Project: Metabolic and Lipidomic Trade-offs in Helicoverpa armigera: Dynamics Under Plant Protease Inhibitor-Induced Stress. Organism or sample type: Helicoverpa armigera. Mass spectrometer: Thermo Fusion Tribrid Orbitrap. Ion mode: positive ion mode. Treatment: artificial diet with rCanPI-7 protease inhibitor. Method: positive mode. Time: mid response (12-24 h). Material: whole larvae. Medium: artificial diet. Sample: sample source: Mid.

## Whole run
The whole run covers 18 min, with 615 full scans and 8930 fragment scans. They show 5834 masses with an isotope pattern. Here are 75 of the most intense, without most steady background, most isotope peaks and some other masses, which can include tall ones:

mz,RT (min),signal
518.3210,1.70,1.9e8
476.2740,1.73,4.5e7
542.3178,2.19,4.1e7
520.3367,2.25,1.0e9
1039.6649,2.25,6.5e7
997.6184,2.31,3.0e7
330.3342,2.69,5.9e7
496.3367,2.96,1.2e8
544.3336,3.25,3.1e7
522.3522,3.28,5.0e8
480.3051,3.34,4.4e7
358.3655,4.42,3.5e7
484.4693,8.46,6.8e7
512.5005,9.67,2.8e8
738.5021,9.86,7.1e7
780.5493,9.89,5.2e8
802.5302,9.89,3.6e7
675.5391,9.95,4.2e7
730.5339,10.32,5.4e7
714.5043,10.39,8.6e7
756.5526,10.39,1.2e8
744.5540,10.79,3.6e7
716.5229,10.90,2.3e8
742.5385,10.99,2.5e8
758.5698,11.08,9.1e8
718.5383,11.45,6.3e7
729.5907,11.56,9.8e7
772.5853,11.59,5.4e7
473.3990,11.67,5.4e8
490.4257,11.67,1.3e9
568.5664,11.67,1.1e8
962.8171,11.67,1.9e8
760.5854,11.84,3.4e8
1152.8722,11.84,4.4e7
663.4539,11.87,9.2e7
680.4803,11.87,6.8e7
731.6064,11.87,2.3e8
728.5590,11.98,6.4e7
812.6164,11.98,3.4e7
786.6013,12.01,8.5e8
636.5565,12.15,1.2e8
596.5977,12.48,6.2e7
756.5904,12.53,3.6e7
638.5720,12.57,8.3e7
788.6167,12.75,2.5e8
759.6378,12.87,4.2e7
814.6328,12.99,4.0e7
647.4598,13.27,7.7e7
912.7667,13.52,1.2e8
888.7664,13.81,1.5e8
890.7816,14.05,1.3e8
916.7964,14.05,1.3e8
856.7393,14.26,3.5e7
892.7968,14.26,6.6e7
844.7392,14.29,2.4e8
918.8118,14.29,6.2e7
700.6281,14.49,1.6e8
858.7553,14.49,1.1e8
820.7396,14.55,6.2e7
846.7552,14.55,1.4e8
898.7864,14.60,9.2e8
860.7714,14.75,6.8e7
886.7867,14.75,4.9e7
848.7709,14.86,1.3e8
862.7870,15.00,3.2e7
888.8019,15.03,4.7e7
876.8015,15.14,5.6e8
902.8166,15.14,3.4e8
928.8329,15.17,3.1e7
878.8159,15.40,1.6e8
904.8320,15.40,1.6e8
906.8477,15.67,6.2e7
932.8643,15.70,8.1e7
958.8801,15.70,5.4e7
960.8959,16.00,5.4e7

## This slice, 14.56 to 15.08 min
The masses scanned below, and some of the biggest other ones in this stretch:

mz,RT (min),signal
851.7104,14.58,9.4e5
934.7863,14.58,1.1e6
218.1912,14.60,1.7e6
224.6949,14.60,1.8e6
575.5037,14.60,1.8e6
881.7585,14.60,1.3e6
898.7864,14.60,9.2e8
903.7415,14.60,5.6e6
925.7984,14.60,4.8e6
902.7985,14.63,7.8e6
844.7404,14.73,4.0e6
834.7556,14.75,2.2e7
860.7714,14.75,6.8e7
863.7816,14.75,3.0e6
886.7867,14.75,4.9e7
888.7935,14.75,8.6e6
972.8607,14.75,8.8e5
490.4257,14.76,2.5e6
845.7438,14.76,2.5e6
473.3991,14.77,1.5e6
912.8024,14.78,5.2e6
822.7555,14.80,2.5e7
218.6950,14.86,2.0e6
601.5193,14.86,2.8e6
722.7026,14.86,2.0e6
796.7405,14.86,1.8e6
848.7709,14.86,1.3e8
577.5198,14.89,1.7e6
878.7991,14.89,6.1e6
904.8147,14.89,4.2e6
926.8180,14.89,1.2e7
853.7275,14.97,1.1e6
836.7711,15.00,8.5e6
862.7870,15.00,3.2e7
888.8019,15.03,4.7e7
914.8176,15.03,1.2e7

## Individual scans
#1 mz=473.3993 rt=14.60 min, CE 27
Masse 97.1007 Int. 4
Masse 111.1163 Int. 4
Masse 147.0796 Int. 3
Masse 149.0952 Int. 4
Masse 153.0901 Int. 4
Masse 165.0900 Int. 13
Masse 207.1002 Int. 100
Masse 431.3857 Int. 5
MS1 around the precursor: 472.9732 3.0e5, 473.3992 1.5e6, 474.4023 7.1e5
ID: [M+H]+ of alpha-TOCHOPHERYL ACETATE (C31H52O3); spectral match. CC(=O)Oc1c(C)c(C)c2c(c1C)CCC(C)(CCCC(C)CCCC(C)CCCC(C)C)O2 The spectrum does not place double bonds or branches. Class: Prenol lipids.

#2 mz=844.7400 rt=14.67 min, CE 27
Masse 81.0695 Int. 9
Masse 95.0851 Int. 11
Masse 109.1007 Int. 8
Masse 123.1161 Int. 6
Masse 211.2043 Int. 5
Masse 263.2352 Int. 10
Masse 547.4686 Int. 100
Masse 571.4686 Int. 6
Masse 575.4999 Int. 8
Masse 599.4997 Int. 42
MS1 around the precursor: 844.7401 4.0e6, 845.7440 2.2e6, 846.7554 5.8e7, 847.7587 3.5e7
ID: triacylglycerol; TG 50:4; C53H94O6; [M+NH4]+. Sum composition; the individual chains are not resolved.

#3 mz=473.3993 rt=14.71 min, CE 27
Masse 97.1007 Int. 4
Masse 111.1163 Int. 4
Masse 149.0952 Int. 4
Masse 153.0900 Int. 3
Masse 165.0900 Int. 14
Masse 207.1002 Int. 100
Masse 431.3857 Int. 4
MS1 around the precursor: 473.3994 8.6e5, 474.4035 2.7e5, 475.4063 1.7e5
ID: [M+H]+, C31H52O3, C(C)(CCCC(C)CCCC(C)C)CCCC1(C)CCc2c(C)c(OC(C)=O)c(C)c(C)c2O1, alpha-TOCHOPHERYL ACETATE [level 2] Chain, branch and double-bond positions are not determined. Class: Prenol lipids.

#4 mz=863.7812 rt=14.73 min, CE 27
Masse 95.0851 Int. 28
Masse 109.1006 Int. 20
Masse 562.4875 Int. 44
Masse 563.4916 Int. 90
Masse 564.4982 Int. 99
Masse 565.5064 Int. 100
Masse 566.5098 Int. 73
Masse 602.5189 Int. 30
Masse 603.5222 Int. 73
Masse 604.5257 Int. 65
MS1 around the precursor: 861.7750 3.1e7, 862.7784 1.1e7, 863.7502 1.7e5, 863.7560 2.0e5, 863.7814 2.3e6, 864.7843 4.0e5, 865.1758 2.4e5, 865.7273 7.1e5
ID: Ion formula C53H103N2O6+; adduct and structure open. Another ion of the same compound would help confirm this.

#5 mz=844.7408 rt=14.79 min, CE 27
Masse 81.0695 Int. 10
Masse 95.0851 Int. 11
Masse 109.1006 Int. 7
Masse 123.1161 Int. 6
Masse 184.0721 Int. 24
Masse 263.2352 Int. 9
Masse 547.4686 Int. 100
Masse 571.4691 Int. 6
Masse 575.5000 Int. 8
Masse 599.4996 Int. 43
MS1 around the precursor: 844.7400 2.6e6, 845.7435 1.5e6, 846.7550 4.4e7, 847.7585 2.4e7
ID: Likely formula C53H94O6 ([M+NH4]+, ion C53H98NO6+). Likely class: Glycerolipids.

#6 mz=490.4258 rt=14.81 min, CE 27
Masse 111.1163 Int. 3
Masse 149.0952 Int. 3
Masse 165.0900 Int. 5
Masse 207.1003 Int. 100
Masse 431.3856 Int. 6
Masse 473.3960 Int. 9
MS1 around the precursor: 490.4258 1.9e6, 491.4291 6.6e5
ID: Fragments: 431.3856 C29H51O2+, 207.1003 C12H15O3+, 165.0900 C10H13O2+. C31H52O3, [M+NH4]+: alpha-TOCHOPHERYL ACETATE or an isomer (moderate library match). CC(=O)Oc1c(C)c(C)c2c(c1C)CCC(C)(CCCC(C)CCCC(C)CCCC(C)C)O2 Chain isomers are possible. Class: Prenol lipids.

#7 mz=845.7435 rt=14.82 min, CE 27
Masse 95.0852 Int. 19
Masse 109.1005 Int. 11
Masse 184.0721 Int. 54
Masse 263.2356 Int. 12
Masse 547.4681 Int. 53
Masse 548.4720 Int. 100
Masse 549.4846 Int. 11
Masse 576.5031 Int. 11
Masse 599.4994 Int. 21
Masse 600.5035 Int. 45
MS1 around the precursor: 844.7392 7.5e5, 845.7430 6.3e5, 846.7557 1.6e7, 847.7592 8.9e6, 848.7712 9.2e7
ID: By mass alone: 109.1005 C8H13+, 95.0852 C7H11+.

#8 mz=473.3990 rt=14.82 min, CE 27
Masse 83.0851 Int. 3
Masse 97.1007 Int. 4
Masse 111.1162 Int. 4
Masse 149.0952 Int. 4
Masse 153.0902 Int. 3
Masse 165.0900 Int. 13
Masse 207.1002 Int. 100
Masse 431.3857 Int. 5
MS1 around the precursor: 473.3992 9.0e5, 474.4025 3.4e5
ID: Peaks explained: 431.3857 C29H51O2+, 207.1002 C12H15O3+, 165.0900 C10H13O2+, 149.0952 C10H13O+, 111.1162 C8H15+, 97.1007 C7H13+. Level 2: alpha-TOCHOPHERYL ACETATE | C31H52O3 | [M+H]+ | CC(=O)Oc1c(C)c(C)c2c(c1C)CCC(C)(CCCC(C)CCCC(C)CCCC(C)C)O2 Branching and double-bond position are not determined by this spectrum. Class: Lipids and lipid-like molecules > Prenol lipids.

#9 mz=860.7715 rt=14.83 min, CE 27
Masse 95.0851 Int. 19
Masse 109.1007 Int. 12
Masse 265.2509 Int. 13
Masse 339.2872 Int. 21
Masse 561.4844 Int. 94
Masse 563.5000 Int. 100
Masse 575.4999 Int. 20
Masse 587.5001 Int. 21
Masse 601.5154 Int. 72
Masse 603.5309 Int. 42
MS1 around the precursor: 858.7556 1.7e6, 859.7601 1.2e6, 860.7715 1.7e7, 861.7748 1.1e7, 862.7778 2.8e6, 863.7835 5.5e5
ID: Level 3: TG 51:3 | C54H98O6 | [M+NH4]+.

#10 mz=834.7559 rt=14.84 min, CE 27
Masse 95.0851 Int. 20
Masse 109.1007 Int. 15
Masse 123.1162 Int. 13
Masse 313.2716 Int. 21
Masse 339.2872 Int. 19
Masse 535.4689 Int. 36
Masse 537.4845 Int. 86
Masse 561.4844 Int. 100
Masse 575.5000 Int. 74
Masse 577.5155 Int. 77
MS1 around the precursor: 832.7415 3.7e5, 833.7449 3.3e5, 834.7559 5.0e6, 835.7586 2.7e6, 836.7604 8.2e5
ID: [M+NH4]+ of TG 49:2, C52H96O6 (rule-based lipid annotation).

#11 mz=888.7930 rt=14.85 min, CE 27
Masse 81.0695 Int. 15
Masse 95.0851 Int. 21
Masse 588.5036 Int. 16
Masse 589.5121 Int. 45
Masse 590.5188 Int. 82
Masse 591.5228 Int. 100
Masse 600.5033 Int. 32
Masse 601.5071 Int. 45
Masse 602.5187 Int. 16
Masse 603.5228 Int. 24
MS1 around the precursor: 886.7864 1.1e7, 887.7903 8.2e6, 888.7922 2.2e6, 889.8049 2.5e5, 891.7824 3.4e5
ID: Ion formula C56H106NO6+; adduct and structure open. Likely class: Glycerolipids. A better scan would help confirm this.

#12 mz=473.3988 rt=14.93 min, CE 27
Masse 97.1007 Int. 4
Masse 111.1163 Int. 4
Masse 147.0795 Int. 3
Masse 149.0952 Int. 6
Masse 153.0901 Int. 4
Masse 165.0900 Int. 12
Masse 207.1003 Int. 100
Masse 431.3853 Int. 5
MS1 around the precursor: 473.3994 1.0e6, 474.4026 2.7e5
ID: Assigned product ions: 431.3853 C29H51O2+, 207.1003 C12H15O3+, 165.0900 C10H13O2+, 149.0952 C10H13O+. Putatively alpha-TOCHOPHERYL ACETATE (C31H52O3, [M+H]+): CC(=O)Oc1c(C)c(C)c2c(c1C)CCC(C)(CCCC(C)CCCC(C)CCCC(C)C)O2 Chain, branch and double-bond positions are not determined. Compound class: Prenol lipids.

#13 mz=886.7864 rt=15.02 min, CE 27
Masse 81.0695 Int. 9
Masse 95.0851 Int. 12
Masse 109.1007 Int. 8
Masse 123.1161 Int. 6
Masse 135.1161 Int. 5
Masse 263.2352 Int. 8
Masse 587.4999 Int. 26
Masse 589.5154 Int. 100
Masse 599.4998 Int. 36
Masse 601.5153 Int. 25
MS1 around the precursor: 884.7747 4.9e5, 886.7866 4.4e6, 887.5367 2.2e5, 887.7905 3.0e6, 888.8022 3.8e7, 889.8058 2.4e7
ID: Assigned ions: 599.4998 C39H67O4+, 589.5154 C38H69O4+. Lipid: TG 53:4 (C56H100O6, [M+NH4]+).

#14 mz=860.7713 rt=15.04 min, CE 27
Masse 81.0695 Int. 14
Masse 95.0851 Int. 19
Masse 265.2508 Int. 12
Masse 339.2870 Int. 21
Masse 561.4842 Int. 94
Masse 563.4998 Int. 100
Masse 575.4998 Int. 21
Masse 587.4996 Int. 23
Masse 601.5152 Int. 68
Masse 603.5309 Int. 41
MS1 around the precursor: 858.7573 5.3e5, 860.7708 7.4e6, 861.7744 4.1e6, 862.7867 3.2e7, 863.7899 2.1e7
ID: Lipid: TG 51:3 (C54H98O6, [M+NH4]+). Sum composition; the individual chains are not resolved.

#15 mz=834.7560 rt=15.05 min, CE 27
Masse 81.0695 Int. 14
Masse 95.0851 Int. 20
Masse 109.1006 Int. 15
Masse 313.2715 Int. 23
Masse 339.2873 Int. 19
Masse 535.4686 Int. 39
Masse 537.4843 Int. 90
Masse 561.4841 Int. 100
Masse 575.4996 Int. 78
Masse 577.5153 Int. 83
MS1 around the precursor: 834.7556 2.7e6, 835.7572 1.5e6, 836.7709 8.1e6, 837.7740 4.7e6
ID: triacylglycerol; TG 49:2; C52H96O6; [M+NH4]+.

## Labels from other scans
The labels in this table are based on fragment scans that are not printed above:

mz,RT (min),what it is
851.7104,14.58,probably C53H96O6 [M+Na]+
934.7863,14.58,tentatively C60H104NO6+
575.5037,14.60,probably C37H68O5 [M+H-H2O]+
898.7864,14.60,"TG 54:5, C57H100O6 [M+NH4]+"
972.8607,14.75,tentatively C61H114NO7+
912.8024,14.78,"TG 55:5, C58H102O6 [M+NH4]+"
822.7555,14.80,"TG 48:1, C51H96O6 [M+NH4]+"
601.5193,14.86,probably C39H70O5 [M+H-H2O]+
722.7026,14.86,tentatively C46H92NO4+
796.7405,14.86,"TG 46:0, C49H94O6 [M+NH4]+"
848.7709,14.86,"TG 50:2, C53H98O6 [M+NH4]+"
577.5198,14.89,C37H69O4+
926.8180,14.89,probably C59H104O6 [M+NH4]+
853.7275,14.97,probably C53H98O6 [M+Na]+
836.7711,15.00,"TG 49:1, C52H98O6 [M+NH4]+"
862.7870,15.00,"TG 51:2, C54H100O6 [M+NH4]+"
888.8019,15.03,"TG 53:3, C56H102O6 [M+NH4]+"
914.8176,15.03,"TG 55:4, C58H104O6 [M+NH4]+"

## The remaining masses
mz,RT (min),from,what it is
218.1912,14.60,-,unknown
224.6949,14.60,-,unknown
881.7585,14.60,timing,probably [M+H]+ of the molecule that gives 898.7864 (TG 54:5)
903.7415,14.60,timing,probably [M+Na]+ of the molecule that gives 898.7864 (TG 54:5)
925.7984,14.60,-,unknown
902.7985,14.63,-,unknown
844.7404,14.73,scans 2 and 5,"TG 50:4, C53H94O6 [M+NH4]+"
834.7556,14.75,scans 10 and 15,"TG 49:2, C52H96O6 [M+NH4]+"
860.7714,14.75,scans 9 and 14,"TG 51:3, C54H98O6 [M+NH4]+"
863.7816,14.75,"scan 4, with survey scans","probably an isotope peak of 860.7714, and not the ion that its scan alone suggests"
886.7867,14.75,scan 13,"TG 53:4, C56H100O6 [M+NH4]+"
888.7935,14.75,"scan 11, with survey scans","probably an isotope peak of 886.7867, and not the ion that its scan alone suggests"
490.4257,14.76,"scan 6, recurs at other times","tentatively alpha-TOCHOPHERYL ACETATE or an isomer, C31H52O3 [M+NH4]+ (perhaps background, or a peak's tail)"
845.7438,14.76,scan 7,unknown
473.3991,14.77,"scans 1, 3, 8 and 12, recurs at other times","putatively alpha-TOCHOPHERYL ACETATE or an isomer, C31H52O3 [M+H]+ (perhaps background, or a peak's tail)"
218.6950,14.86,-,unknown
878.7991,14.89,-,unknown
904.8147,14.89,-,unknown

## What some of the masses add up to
- At 14.60 min, 3 masses probably come from one molecule, TG 54:5 (C57H100O6): 898.7864 [M+NH4]+, 881.7585 [M+H]+ and 903.7415 [M+Na]+.